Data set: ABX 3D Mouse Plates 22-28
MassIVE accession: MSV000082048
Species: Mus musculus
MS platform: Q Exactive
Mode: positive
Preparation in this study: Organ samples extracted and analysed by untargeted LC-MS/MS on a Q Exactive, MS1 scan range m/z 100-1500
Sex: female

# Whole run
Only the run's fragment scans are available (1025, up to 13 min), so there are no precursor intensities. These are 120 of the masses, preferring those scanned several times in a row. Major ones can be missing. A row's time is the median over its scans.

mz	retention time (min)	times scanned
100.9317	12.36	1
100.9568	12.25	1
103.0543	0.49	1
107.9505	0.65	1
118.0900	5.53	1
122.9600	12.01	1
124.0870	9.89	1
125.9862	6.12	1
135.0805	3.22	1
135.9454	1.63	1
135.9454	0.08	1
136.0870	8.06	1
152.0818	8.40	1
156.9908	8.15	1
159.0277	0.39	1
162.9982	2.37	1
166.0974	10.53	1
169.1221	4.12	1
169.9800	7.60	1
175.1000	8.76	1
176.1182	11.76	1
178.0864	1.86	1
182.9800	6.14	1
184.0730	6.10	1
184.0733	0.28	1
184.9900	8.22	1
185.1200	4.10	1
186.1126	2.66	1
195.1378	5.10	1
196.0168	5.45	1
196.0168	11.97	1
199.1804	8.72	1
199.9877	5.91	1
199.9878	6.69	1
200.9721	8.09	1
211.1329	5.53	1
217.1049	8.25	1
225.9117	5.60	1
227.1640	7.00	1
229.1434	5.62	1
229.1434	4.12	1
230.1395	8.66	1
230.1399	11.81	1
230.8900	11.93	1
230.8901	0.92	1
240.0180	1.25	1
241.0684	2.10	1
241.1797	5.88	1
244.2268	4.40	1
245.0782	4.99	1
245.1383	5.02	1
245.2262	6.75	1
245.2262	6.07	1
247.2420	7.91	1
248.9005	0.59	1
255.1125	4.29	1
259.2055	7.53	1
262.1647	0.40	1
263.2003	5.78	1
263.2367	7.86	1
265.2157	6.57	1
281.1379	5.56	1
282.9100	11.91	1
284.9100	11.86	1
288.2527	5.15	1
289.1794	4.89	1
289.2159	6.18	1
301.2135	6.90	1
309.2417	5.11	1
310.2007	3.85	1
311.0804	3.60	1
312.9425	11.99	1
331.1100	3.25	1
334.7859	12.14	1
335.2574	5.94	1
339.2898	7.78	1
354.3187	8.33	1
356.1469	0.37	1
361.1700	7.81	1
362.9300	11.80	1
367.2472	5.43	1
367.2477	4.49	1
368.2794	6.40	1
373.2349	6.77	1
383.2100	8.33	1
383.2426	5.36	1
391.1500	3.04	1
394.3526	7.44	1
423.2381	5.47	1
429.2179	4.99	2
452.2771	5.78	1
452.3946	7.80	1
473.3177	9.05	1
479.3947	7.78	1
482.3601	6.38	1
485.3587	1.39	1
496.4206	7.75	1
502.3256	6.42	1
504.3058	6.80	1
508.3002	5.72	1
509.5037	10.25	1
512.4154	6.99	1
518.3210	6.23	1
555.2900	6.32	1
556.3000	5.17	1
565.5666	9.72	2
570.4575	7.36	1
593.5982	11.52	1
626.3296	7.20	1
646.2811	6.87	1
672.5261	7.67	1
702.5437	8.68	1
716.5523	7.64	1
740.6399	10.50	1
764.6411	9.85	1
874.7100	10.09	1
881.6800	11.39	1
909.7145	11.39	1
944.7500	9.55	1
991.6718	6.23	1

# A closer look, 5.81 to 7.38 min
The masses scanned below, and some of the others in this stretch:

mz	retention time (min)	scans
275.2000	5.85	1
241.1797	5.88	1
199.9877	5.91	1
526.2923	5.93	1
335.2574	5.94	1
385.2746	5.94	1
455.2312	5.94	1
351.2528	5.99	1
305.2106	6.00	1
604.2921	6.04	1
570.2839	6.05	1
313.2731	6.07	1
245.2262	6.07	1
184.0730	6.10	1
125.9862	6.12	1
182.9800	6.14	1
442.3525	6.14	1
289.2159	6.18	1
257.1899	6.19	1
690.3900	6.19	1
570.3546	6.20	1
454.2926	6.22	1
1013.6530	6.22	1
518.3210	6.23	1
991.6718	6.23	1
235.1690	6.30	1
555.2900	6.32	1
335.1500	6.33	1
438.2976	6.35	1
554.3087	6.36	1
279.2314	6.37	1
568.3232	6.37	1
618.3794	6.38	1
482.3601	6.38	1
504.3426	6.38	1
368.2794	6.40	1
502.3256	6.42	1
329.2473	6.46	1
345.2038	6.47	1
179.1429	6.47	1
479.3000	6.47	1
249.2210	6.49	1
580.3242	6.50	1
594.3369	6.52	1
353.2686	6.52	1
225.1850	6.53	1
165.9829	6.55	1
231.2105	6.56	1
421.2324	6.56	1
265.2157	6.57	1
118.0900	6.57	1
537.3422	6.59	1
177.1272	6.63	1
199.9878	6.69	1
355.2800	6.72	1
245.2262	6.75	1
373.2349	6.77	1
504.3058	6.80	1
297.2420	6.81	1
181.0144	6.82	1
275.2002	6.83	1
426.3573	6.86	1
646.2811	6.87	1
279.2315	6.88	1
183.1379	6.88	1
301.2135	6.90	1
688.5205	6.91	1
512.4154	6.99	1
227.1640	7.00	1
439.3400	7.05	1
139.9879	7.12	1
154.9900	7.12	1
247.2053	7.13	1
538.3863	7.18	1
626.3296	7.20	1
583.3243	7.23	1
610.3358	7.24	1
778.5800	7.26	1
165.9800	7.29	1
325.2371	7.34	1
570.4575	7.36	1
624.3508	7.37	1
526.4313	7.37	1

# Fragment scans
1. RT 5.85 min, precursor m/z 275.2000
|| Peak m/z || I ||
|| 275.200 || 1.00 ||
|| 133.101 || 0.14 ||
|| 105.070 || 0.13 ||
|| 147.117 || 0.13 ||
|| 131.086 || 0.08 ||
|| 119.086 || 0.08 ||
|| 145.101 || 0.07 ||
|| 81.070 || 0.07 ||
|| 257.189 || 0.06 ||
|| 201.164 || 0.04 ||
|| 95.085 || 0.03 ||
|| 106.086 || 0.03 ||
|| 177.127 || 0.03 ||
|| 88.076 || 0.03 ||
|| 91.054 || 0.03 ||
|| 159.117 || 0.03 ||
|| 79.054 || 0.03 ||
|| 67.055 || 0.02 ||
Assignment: Composition C18H27O2+; not identified further. (p = 1.00). Class: Fatty Acyls.
Peak assignments:
m/z 275.200 precursor
m/z 257.189 C18H25O+ (H2O lost)
m/z 201.164 C15H21+ (C3H6O2 lost)
m/z 177.127 C12H17O+ (C6H10O lost)
m/z 159.117 C12H15+
m/z 147.117 C11H15+
m/z 145.101 C11H13+
m/z 133.101 C10H13+
m/z 131.086 C10H11+
m/z 119.086 C9H11+
m/z 105.070 C8H9+
m/z 95.085 C7H11+
m/z 91.054 C7H7+
m/z 81.070 C6H9+
m/z 79.054 C6H7+
m/z 67.055 C5H7+

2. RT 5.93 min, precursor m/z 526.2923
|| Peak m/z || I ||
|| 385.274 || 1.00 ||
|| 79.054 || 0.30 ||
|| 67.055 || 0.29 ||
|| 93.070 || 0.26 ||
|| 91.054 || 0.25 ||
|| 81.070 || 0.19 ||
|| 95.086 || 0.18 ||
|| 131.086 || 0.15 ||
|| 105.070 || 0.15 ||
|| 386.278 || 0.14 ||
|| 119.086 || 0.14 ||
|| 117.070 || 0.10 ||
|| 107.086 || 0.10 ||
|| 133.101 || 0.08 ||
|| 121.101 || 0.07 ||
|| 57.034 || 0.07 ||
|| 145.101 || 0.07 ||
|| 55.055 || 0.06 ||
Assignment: LPE 22:6, C27H44NO7P, [M+H]+; lysophosphatidylethanolamine by its class-specific fragments.
Peak assignments:
m/z 385.274 C25H37O3+
m/z 145.101 C11H13+
m/z 133.101 C10H13+
m/z 131.086 C10H11+
m/z 121.101 C9H13+
m/z 119.086 C9H11+
m/z 117.070 C9H9+
m/z 107.086 C8H11+
m/z 105.070 C8H9+
m/z 95.086 C7H11+
m/z 93.070 C7H9+
m/z 91.054 C7H7+
m/z 81.070 C6H9+
m/z 79.054 C6H7+
m/z 67.055 C5H7+
m/z 57.034 C3H5O+
m/z 55.055 C4H7+

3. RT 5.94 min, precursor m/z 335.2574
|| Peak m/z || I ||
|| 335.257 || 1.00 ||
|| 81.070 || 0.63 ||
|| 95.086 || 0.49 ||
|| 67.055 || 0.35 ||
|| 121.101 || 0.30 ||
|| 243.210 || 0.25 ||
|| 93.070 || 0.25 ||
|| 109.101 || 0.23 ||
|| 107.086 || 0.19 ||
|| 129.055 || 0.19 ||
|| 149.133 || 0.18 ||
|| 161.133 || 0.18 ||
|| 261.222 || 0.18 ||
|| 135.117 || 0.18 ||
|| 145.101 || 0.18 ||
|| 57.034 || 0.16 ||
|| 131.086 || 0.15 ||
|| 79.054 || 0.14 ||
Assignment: Composition C21H35O3+; not identified further. (p = 1.00).
Peak assignments:
m/z 335.257 precursor
m/z 261.222 C18H29O+ (C3H6O2 lost)
m/z 243.210 C18H27+ (C3H8O3 lost)
m/z 161.133 C12H17+
m/z 149.133 C11H17+
m/z 145.101 C11H13+
m/z 135.117 C10H15+
m/z 131.086 C10H11+
m/z 129.055 C6H9O3+
m/z 121.101 C9H13+
m/z 109.101 C8H13+
m/z 107.086 C8H11+
m/z 95.086 C7H11+
m/z 93.070 C7H9+
m/z 81.070 C6H9+
m/z 79.054 C6H7+
m/z 67.055 C5H7+
m/z 57.034 C3H5O+

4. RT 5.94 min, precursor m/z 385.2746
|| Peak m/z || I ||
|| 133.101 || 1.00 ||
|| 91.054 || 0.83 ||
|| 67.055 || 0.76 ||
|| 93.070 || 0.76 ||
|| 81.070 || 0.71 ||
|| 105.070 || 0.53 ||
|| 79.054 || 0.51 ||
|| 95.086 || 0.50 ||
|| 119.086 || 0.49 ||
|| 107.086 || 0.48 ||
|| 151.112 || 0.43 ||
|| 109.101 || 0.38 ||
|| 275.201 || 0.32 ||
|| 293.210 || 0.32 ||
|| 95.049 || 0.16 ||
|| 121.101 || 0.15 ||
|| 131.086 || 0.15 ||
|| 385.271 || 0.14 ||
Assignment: Tentative composition C25H37O3+. (p = 0.72).
Peak assignments:
m/z 385.271 precursor
m/z 293.210 C18H29O3+ (C7H8 lost)
m/z 275.201 C18H27O2+
m/z 151.112 C10H15O+
m/z 133.101 C10H13+
m/z 131.086 C10H11+
m/z 121.101 C9H13+
m/z 119.086 C9H11+
m/z 109.101 C8H13+
m/z 107.086 C8H11+
m/z 105.070 C8H9+
m/z 95.086 C7H11+
m/z 95.049 C6H7O+
m/z 93.070 C7H9+
m/z 91.054 C7H7+
m/z 81.070 C6H9+
m/z 79.054 C6H7+
m/z 67.055 C5H7+

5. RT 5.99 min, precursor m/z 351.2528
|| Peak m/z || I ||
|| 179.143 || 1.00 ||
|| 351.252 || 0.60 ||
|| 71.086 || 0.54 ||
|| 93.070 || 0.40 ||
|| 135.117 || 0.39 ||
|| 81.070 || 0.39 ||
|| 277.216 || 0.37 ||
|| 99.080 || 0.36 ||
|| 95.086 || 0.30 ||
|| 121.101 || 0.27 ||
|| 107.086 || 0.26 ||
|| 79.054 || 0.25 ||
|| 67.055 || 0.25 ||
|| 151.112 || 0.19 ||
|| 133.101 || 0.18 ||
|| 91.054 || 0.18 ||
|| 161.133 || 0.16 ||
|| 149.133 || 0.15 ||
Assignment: Composition C21H35O4+; not identified further. (p = 1.00).
Peak assignments:
m/z 351.252 precursor
m/z 277.216 C18H29O2+ (C3H6O2 lost)
m/z 179.143 C12H19O+
m/z 161.133 C12H17+
m/z 151.112 C10H15O+
m/z 149.133 C11H17+
m/z 135.117 C10H15+
m/z 133.101 C10H13+
m/z 121.101 C9H13+
m/z 107.086 C8H11+
m/z 99.080 C6H11O+
m/z 95.086 C7H11+
m/z 93.070 C7H9+
m/z 91.054 C7H7+
m/z 81.070 C6H9+
m/z 79.054 C6H7+
m/z 71.086 C5H11+
m/z 67.055 C5H7+

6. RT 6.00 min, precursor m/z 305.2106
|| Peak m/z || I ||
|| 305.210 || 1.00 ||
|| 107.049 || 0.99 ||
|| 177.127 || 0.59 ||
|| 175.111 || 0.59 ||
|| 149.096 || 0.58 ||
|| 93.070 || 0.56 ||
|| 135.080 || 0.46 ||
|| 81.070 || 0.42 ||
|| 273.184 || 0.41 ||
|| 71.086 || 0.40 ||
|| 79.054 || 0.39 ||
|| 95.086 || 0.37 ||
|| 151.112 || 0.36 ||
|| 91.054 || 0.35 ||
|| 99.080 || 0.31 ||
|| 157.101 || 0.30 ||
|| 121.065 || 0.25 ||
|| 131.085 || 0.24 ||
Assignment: Composition C19H29O3+; not identified further. (p = 0.99).
Peak assignments:
m/z 305.210 precursor
m/z 273.184 C18H25O2+ (CH4O lost)
m/z 177.127 C12H17O+
m/z 175.111 C12H15O+
m/z 157.101 C12H13+
m/z 151.112 C10H15O+
m/z 149.096 C10H13O+
m/z 135.080 C9H11O+
m/z 131.085 C10H11+
m/z 121.065 C8H9O+
m/z 107.049 C7H7O+
m/z 99.080 C6H11O+
m/z 95.086 C7H11+
m/z 93.070 C7H9+
m/z 91.054 C7H7+
m/z 81.070 C6H9+
m/z 79.054 C6H7+
m/z 71.086 C5H11+

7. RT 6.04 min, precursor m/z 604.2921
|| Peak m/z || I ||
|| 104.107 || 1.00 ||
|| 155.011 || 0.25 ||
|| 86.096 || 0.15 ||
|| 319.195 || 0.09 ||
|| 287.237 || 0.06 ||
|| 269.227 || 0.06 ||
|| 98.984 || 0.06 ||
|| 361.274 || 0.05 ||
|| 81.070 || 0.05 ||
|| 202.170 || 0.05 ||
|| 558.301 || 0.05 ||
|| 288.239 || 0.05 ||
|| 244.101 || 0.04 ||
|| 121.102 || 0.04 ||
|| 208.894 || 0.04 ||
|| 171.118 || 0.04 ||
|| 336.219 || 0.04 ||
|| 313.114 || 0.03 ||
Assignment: By mass alone: 104.107 C5H14NO+, 86.096 C5H12N+, 81.070 C6H9+. Formula: undetermined. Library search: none.

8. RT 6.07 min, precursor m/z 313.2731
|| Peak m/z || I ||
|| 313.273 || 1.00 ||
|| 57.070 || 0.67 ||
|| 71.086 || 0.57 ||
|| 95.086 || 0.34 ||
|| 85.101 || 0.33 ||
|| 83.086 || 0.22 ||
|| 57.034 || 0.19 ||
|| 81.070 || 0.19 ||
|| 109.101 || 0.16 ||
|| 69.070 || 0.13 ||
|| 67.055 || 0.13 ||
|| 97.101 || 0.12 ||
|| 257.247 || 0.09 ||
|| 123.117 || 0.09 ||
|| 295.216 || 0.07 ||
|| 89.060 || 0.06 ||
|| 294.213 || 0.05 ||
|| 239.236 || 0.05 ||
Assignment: Composition C19H37O3+; not identified further. (p = 1.00). Class: Glycerolipids.
Peak assignments:
m/z 313.273 precursor
m/z 257.247 C16H33O2+ (C3H4O lost)
m/z 239.236 C16H31O+ (C3H6O2 lost)
m/z 123.117 C9H15+
m/z 109.101 C8H13+
m/z 97.101 C7H13+
m/z 95.086 C7H11+
m/z 85.101 C6H13+
m/z 83.086 C6H11+
m/z 81.070 C6H9+
m/z 71.086 C5H11+
m/z 69.070 C5H9+
m/z 67.055 C5H7+
m/z 57.070 C4H9+
m/z 57.034 C3H5O+

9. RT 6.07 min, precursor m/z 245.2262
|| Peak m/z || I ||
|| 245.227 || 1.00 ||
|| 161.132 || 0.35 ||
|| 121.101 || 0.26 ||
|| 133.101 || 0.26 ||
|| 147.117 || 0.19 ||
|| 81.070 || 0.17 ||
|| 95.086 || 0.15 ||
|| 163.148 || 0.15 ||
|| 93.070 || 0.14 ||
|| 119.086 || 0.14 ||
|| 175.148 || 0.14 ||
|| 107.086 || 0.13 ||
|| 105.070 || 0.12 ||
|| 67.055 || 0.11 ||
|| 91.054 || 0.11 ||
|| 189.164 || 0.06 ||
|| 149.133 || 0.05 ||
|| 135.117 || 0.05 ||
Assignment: Composition C18H29+; not identified further. (p = 1.00).
Peak assignments:
m/z 245.227 precursor
m/z 189.164 C14H21+ (C4H8 lost)
m/z 175.148 C13H19+ (C5H10 lost)
m/z 163.148 C12H19+ (C6H10 lost)
m/z 161.132 C12H17+ (C6H12 lost)
m/z 149.133 C11H17+ (C7H12 lost)
m/z 147.117 C11H15+ (C7H14 lost)
m/z 135.117 C10H15+
m/z 133.101 C10H13+
m/z 121.101 C9H13+
m/z 119.086 C9H11+
m/z 107.086 C8H11+
m/z 105.070 C8H9+
m/z 95.086 C7H11+
m/z 93.070 C7H9+
m/z 91.054 C7H7+
m/z 81.070 C6H9+
m/z 67.055 C5H7+

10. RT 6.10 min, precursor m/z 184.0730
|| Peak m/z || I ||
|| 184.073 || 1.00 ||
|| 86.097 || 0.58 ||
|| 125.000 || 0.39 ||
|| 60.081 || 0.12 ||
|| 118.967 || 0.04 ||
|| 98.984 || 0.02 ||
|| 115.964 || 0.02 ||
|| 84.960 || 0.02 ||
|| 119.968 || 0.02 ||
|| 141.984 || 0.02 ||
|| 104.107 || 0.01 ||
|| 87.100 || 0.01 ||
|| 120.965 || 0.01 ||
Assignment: Composition C5H15NO4P+; not identified further. Possibly formed in the source. (p = 1.00).
Peak assignments:
m/z 184.073 precursor
m/z 125.000 C2H6O4P+ (C3H9N lost)
m/z 86.097 C5H12N+ (H3PO4 lost)
m/z 60.081 C3H10N+

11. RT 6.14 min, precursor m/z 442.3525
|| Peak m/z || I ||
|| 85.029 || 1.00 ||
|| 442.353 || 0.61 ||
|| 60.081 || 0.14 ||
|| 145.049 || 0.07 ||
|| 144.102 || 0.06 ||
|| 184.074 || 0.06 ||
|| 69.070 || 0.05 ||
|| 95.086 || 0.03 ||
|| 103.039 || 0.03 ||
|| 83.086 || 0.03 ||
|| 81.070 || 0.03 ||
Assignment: acylcarnitine; CAR 18:1;O; C25H47NO5; [M+H]+.
Peak assignments:
m/z 442.353 precursor
m/z 145.049 C6H9O4+
m/z 144.102 C7H14NO2+
m/z 85.029 C4H5O2+
m/z 69.070 C5H9+
m/z 60.081 C3H10N+

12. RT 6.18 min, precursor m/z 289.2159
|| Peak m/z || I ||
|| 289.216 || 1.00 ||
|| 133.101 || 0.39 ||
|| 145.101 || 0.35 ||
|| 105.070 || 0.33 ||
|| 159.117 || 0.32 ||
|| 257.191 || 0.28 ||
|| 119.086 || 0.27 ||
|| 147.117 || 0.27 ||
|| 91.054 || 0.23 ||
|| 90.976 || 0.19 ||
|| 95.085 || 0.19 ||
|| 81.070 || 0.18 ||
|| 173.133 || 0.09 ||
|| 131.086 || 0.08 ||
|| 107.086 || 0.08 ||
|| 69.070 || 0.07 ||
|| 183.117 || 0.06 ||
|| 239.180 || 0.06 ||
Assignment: Composition C19H29O2+; not identified further. (p = 1.00).
Peak assignments:
m/z 289.216 precursor
m/z 257.191 C18H25O+ (CH4O lost)
m/z 239.180 C18H23+
m/z 173.133 C13H17+
m/z 159.117 C12H15+
m/z 147.117 C11H15+
m/z 145.101 C11H13+
m/z 133.101 C10H13+
m/z 131.086 C10H11+
m/z 119.086 C9H11+
m/z 107.086 C8H11+
m/z 105.070 C8H9+
m/z 95.085 C7H11+
m/z 91.054 C7H7+
m/z 81.070 C6H9+
m/z 69.070 C5H9+

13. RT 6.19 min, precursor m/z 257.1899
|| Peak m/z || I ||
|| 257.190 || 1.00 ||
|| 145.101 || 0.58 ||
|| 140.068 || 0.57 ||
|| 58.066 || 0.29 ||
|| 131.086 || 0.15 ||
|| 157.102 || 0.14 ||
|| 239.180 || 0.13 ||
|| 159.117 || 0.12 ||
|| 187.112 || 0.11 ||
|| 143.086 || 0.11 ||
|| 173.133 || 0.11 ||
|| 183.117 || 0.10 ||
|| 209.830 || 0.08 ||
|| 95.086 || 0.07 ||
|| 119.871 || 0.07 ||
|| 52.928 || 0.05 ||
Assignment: Composition C18H25O+; not identified further. (p = 1.00).
Peak assignments:
m/z 257.190 precursor
m/z 239.180 C18H23+ (H2O lost)
m/z 187.112 C13H15O+ (C5H10 lost)
m/z 183.117 C14H15+ (C4H10O lost)
m/z 173.133 C13H17+ (C5H8O lost)
m/z 159.117 C12H15+ (C6H10O lost)
m/z 157.102 C12H13+
m/z 145.101 C11H13+
m/z 143.086 C11H11+
m/z 131.086 C10H11+
m/z 95.086 C7H11+

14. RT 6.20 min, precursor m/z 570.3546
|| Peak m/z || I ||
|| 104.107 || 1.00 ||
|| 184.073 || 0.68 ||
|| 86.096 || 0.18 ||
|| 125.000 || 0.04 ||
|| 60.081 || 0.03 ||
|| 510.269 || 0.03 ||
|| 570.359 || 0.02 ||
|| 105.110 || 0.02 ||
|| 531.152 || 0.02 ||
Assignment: [M+H]+ of LPC 22:5, C30H52NO7P (rule-based lipid annotation). The chain is known only by its carbons and double bonds.
Peak assignments:
m/z 570.359 precursor
m/z 184.073 C5H15NO4P+
m/z 125.000 C2H6O4P+
m/z 104.107 C5H14NO+
m/z 86.096 C5H12N+

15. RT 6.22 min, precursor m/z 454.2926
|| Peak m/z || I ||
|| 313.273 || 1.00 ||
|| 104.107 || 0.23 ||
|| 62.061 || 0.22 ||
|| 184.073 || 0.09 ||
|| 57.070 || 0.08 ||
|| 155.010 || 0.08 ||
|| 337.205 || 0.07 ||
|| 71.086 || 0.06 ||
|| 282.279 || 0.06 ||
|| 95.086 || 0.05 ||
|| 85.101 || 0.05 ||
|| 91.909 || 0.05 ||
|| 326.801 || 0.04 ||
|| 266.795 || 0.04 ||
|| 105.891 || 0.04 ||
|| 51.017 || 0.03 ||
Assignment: Composition C21H45NO7P+; not identified further. (p = 1.00). Class: Glycerophospholipids.
Peak assignments:
m/z 313.273 C19H37O3+
m/z 282.279 C18H36NO+
m/z 184.073 C5H15NO4P+
m/z 155.010 C3H8O5P+
m/z 104.107 C5H14NO+
m/z 95.086 C7H11+
m/z 85.101 C6H13+
m/z 71.086 C5H11+
m/z 62.061 C2H8NO+
m/z 57.070 C4H9+

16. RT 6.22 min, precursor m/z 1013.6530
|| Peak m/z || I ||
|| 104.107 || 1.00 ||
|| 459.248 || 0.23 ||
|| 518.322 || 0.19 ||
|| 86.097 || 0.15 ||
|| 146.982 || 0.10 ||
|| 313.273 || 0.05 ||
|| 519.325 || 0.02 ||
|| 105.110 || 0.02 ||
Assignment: Composition C48H100N2NaO14P2+; not identified further. (p = 0.99). Class: Glycerophospholipids.
Peak assignments:
m/z 146.982 C2H5NaO4P+
m/z 104.107 C5H14NO+
m/z 86.097 C5H12N+

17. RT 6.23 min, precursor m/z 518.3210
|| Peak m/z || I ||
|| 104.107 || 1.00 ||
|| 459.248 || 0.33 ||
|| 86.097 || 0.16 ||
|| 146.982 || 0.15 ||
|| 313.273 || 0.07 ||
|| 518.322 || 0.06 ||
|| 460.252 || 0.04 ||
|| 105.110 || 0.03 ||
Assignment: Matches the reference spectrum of LPC 16:0: C24H50NO7P, ion [M+Na]+. The spectrum gives chain length, not branching or attachment site. Class: lysophosphatidylcholine.
Peak assignments:
m/z 518.322 precursor
m/z 459.248 C21H41NaO7P+ (C3H9N lost)
m/z 313.273 C19H37O3+
m/z 146.982 C2H5NaO4P+
m/z 104.107 C5H14NO+
m/z 86.097 C5H12N+

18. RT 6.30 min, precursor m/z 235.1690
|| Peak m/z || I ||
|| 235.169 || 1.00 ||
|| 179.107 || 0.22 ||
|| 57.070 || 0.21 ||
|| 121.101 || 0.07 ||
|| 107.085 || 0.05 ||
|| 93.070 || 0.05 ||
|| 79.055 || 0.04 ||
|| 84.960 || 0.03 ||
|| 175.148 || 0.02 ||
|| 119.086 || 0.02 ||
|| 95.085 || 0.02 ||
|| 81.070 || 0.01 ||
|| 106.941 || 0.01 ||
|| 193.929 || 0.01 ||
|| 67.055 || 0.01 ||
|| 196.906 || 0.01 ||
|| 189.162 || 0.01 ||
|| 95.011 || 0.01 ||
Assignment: Composition C15H23O2+; not identified further. (p = 1.00).
Peak assignments:
m/z 235.169 precursor
m/z 179.107 C11H15O2+ (C4H8 lost)
m/z 175.148 C13H19+ (C2H4O2 lost)
m/z 121.101 C9H13+
m/z 119.086 C9H11+
m/z 107.085 C8H11+
m/z 95.085 C7H11+
m/z 93.070 C7H9+
m/z 81.070 C6H9+
m/z 79.055 C6H7+
m/z 67.055 C5H7+
m/z 57.070 C4H9+

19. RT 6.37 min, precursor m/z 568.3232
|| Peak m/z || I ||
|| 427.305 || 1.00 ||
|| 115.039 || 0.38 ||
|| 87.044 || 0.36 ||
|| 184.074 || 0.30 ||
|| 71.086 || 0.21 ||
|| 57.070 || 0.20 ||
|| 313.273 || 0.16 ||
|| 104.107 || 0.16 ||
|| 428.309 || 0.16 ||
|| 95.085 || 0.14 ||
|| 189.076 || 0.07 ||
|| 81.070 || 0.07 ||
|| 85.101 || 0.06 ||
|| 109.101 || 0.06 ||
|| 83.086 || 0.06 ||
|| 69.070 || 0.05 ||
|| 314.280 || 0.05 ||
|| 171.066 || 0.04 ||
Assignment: Composition C26H51NO10P+; not identified further. (p = 1.00). Class: Glycerophospholipids.
Peak assignments:
m/z 427.305 C24H43O6+
m/z 313.273 C19H37O3+
m/z 189.076 C8H13O5+
m/z 184.074 C5H15NO4P+
m/z 171.066 C8H11O4+
m/z 115.039 C5H7O3+
m/z 109.101 C8H13+
m/z 104.107 C5H14NO+
m/z 95.085 C7H11+
m/z 87.044 C4H7O2+
m/z 85.101 C6H13+
m/z 83.086 C6H11+
m/z 81.070 C6H9+
m/z 71.086 C5H11+
m/z 69.070 C5H9+
m/z 57.070 C4H9+

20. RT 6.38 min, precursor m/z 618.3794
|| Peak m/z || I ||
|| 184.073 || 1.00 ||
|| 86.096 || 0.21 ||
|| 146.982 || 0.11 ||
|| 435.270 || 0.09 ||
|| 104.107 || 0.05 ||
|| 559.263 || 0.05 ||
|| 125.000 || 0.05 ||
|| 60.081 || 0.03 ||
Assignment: By mass alone: 104.107 C5H14NO+, 86.096 C5H12N+. Formula: undetermined. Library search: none.

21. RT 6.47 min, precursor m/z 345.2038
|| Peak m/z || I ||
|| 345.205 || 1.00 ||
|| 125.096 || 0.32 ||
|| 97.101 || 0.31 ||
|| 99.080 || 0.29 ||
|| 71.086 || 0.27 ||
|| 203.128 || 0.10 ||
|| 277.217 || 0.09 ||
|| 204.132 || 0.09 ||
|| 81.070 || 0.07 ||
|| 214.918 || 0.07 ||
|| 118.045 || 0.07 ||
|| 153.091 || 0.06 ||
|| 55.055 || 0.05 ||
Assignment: Tentative composition C19H30NaO4+. Another ion of the same compound would help confirm this. (p = 0.79).
Peak assignments:
m/z 345.205 precursor
m/z 277.217 C18H29O2+ (CHNaO2 lost)
m/z 203.128 C10H19O4+
m/z 153.091 C9H13O2+
m/z 125.096 C8H13O+
m/z 99.080 C6H11O+
m/z 97.101 C7H13+
m/z 81.070 C6H9+
m/z 71.086 C5H11+
m/z 55.055 C4H7+

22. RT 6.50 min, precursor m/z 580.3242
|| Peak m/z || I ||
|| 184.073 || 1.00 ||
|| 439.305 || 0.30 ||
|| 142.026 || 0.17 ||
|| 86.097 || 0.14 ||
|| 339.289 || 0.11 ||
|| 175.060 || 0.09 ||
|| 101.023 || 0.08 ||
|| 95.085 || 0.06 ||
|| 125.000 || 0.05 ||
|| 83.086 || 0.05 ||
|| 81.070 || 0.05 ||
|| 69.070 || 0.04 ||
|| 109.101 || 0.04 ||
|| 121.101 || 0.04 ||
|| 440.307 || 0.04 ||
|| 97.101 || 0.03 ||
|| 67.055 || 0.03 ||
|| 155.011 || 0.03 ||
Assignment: Composition C27H51NO10P+; not identified further. (p = 0.99). Class: Glycerophospholipids.
Peak assignments:
m/z 439.305 C25H43O6+
m/z 339.289 C21H39O3+
m/z 184.073 C5H15NO4P+
m/z 175.060 C7H11O5+
m/z 142.026 C2H9NO4P+
m/z 125.000 C2H6O4P+
m/z 109.101 C8H13+
m/z 101.023 C4H5O3+
m/z 95.085 C7H11+
m/z 86.097 C5H12N+
m/z 83.086 C6H11+
m/z 81.070 C6H9+
m/z 69.070 C5H9+

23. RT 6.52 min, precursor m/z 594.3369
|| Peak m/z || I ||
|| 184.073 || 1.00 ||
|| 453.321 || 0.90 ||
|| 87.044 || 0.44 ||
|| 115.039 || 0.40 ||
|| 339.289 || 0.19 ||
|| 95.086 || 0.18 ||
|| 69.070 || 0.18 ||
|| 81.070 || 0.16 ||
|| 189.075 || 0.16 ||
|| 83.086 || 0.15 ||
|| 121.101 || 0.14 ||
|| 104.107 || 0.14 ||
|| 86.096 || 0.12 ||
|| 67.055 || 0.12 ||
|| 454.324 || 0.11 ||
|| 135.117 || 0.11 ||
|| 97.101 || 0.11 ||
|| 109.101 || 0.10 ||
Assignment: Composition C28H53NO10P+; not identified further. (p = 0.96). Class: Glycerophospholipids.
Peak assignments:
m/z 453.321 C26H45O6+
m/z 339.289 C21H39O3+
m/z 189.075 C8H13O5+
m/z 184.073 C5H15NO4P+
m/z 135.117 C10H15+
m/z 121.101 C9H13+
m/z 115.039 C5H7O3+
m/z 109.101 C8H13+
m/z 104.107 C5H14NO+
m/z 97.101 C7H13+
m/z 95.086 C7H11+
m/z 87.044 C4H7O2+
m/z 86.096 C5H12N+
m/z 83.086 C6H11+
m/z 81.070 C6H9+
m/z 69.070 C5H9+
m/z 67.055 C5H7+

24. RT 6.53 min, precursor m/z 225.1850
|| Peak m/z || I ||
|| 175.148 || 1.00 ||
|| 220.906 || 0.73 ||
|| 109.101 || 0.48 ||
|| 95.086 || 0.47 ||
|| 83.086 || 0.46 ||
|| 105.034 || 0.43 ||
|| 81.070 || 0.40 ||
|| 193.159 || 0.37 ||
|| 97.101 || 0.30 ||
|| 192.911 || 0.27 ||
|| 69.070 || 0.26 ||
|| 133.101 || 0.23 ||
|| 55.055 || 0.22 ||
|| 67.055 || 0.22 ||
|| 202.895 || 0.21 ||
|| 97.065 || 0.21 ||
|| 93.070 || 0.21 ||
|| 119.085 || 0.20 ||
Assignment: Composition C14H25O2+; not identified further. (p = 0.98).
Peak assignments:
m/z 193.159 C13H21O+ (CH4O lost)
m/z 175.148 C13H19+
m/z 119.085 C9H11+
m/z 109.101 C8H13+
m/z 97.101 C7H13+
m/z 97.065 C6H9O+
m/z 95.086 C7H11+
m/z 93.070 C7H9+
m/z 83.086 C6H11+
m/z 81.070 C6H9+
m/z 69.070 C5H9+
m/z 67.055 C5H7+
m/z 55.055 C4H7+

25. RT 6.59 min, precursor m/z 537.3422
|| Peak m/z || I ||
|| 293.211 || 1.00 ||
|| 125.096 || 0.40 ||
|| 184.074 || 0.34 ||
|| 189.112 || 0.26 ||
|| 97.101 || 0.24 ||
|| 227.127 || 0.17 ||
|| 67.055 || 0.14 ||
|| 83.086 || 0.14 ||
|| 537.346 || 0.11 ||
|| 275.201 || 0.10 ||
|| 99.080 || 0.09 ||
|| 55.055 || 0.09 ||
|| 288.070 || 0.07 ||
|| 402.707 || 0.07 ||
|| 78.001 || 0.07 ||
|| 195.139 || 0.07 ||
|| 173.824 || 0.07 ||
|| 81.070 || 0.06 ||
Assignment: Candidate ion formulas, none certain: C30H49O8+, score 0.81. Top candidate: [M+H]+ of C30H48O8. Assuming C30H49O8+: fragments: 293.211 C18H29O3+, 275.201 C18H27O2+, 227.127 C12H19O4+, 189.112 C9H17O4+, 125.096 C8H13O+, 99.080 C6H11O+, 97.101 C7H13+, 83.086 C6H11+, 81.070 C6H9+, 67.055 C5H7+, 55.055 C4H7+. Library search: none.

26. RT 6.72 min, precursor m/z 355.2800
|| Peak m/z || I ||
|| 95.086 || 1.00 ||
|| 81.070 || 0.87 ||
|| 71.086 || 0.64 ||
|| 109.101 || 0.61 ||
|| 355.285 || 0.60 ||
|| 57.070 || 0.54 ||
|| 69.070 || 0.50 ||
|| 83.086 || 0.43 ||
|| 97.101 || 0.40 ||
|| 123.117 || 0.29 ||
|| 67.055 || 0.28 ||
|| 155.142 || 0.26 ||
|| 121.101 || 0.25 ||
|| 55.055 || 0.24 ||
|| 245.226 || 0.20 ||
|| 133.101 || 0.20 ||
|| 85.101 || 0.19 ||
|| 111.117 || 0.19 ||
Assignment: By mass alone: 133.101 C10H13+, 123.117 C9H15+, 121.101 C9H13+, 111.117 C8H15+, 109.101 C8H13+, 97.101 C7H13+, 95.086 C7H11+, 85.101 C6H13+, 83.086 C6H11+, 81.070 C6H9+, 71.086 C5H11+, 69.070 C5H9+, 67.055 C5H7+, 57.070 C4H9+, 55.055 C4H7+. Formula: undetermined. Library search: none. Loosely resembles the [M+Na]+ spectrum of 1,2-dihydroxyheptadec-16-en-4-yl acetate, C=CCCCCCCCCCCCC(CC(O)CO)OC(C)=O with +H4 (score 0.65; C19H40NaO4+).

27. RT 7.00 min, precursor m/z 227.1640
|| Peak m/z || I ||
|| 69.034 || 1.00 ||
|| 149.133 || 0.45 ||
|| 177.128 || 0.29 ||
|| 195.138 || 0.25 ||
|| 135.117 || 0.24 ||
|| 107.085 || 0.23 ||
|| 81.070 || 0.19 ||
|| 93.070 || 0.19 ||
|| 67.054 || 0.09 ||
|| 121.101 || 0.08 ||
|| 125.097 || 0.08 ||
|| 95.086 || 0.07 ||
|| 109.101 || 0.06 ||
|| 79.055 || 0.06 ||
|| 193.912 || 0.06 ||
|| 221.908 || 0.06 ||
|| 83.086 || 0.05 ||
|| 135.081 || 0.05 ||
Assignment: Composition C13H23O3+; not identified further. (p = 1.00).
Peak assignments:
m/z 195.138 C12H19O2+ (CH4O lost)
m/z 177.128 C12H17O+
m/z 149.133 C11H17+ (C2H6O3 lost)
m/z 135.117 C10H15+ (C3H8O3 lost)
m/z 125.097 C8H13O+
m/z 121.101 C9H13+
m/z 109.101 C8H13+
m/z 107.085 C8H11+
m/z 95.086 C7H11+
m/z 93.070 C7H9+
m/z 83.086 C6H11+
m/z 81.070 C6H9+
m/z 79.055 C6H7+
m/z 69.034 C4H5O+
m/z 67.054 C5H7+

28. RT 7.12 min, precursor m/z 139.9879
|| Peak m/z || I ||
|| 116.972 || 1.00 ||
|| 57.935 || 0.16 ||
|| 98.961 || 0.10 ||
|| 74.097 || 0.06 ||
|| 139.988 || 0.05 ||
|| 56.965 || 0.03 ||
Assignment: Likely inorganic or metal-containing ion. A better scan would help confirm this. (p = 0.78)

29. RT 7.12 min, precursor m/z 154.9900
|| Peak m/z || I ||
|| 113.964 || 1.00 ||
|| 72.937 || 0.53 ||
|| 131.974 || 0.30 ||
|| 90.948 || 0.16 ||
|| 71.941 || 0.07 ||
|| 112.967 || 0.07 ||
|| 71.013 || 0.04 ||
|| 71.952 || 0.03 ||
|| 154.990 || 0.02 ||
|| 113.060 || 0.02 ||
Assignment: Likely inorganic or metal-containing ion. (p = 0.80)

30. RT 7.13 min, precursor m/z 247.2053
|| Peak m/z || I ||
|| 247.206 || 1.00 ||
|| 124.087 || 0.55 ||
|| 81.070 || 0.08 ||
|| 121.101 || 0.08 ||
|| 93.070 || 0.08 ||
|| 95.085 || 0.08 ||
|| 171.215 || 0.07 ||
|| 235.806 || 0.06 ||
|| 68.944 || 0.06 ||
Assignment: Composition C17H27O+; not identified further. A better scan would help confirm this.

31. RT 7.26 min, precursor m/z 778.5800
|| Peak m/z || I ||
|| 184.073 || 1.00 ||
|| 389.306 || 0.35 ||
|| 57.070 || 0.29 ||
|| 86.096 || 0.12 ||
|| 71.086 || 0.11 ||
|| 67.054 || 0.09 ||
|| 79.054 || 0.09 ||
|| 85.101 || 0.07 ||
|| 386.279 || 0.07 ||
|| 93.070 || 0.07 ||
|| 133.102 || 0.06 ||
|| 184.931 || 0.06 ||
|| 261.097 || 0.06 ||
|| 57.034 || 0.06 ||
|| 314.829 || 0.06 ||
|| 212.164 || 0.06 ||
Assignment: By mass alone: 93.070 C7H9+, 86.096 C5H12N+, 85.101 C6H13+, 79.054 C6H7+, 71.086 C5H11+, 67.054 C5H7+, 57.070 C4H9+, 57.034 C3H5O+. Formula: undetermined. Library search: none.

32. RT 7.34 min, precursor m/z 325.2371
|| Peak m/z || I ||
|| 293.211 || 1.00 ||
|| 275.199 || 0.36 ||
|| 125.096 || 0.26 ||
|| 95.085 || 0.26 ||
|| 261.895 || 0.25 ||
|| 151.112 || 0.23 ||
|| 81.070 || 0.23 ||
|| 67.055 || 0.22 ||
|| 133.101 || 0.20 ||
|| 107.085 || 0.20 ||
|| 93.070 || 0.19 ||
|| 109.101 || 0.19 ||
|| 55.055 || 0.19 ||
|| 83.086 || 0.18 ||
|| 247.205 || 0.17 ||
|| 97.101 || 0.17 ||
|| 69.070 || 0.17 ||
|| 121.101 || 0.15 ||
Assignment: C19H33O4+; most likely C19H32O4 as [M+H]+. No structure assigned. (p = 0.88).
Peak assignments:
m/z 293.211 C18H29O3+ (CH4O lost)
m/z 275.199 C18H27O2+
m/z 247.205 C17H27O+ (C2H6O3 lost)
m/z 151.112 C10H15O+
m/z 133.101 C10H13+
m/z 125.096 C8H13O+
m/z 121.101 C9H13+
m/z 109.101 C8H13+
m/z 107.085 C8H11+
m/z 97.101 C7H13+
m/z 95.085 C7H11+
m/z 93.070 C7H9+
m/z 83.086 C6H11+
m/z 81.070 C6H9+
m/z 69.070 C5H9+
m/z 67.055 C5H7+
m/z 55.055 C4H7+

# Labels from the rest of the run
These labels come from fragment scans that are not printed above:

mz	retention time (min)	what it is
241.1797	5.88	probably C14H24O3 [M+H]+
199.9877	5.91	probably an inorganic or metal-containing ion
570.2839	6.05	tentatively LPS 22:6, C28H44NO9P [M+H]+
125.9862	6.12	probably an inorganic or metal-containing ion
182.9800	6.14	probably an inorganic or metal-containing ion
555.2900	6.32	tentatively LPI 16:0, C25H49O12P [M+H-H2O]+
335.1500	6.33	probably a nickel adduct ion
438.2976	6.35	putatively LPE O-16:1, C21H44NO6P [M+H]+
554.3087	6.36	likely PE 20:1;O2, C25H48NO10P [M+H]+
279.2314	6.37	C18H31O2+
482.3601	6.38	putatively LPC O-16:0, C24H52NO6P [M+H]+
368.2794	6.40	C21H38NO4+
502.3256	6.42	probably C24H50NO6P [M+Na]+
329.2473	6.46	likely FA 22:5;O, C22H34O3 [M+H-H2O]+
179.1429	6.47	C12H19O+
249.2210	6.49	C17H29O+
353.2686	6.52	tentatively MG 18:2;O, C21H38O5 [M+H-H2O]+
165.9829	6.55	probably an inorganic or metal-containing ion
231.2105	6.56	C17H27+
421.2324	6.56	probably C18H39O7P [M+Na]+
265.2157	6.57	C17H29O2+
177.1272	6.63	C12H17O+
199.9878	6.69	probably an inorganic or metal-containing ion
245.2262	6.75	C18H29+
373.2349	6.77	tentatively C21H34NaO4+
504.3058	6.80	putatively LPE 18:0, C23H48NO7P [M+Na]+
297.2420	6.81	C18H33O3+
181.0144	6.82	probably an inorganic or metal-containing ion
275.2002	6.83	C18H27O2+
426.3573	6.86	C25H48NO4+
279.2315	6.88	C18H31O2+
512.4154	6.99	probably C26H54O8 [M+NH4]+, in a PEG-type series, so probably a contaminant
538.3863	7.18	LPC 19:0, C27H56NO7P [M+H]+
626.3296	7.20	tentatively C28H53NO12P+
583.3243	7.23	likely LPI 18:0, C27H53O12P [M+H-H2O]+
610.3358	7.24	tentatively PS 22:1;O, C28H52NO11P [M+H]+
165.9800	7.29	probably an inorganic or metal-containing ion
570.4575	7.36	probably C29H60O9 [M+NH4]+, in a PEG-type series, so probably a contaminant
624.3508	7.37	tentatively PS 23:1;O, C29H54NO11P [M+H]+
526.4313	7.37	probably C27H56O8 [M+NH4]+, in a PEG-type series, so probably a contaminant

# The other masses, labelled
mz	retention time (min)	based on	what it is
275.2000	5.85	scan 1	C18H27O2+
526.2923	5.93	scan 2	LPE 22:6, C27H44NO7P [M+H]+
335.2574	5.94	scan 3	C21H35O3+
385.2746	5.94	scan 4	tentatively C25H37O3+
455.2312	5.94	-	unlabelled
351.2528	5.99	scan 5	C21H35O4+
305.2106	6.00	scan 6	C19H29O3+
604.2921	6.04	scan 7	unlabelled
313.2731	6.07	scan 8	C19H37O3+
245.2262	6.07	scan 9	C18H29+
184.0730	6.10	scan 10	C5H15NO4P+
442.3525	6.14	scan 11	CAR 18:1;O, C25H47NO5 [M+H]+
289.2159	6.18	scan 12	C19H29O2+
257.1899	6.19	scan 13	C18H25O+
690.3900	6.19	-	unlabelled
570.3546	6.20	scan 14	LPC 22:5, C30H52NO7P [M+H]+
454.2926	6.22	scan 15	C21H45NO7P+
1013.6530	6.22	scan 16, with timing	probably [2M+Na]+ of the molecule that gives 518.3210 (putatively LPC 16:0)
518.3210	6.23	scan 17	putatively LPC 16:0, C24H50NO7P [M+Na]+
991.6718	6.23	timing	probably [2M+H]+ of the molecule that gives 518.3210 (putatively LPC 16:0)
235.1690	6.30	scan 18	C15H23O2+
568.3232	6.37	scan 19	C26H51NO10P+
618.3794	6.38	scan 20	unlabelled
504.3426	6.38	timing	probably [M+Na]+ of the molecule that gives 482.3601 (putatively LPC O-16:0)
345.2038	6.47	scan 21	tentatively C19H30NaO4+
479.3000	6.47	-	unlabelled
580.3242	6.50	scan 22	C27H51NO10P+
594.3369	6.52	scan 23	C28H53NO10P+
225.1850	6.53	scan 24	C14H25O2+
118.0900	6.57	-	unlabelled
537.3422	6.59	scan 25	unlabelled
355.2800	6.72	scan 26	unlabelled
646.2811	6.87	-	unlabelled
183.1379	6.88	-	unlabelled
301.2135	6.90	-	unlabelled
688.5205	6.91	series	likely a PEG-type polymer or detergent, one of a series with steps of C2H4O
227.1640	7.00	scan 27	C13H23O3+
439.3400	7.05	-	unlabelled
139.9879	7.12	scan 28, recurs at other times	probably an inorganic or metal-containing ion (perhaps background, or a peak's tail)
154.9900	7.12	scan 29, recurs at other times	probably an inorganic or metal-containing ion (perhaps background, or a peak's tail)
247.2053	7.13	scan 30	probably C17H27O+
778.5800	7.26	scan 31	unlabelled
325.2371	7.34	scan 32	probably C19H32O4 [M+H]+

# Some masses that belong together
- At 6.23 min, 3 masses probably come from one molecule, putatively LPC 16:0 (C24H50NO7P): 518.3210 [M+Na]+, 991.6718 [2M+H]+ and 1013.6530 [2M+Na]+.
- At 6.38 min, 2 masses probably come from one molecule, putatively LPC O-16:0 (C24H52NO6P): 482.3601 [M+H]+ and 504.3426 [M+Na]+.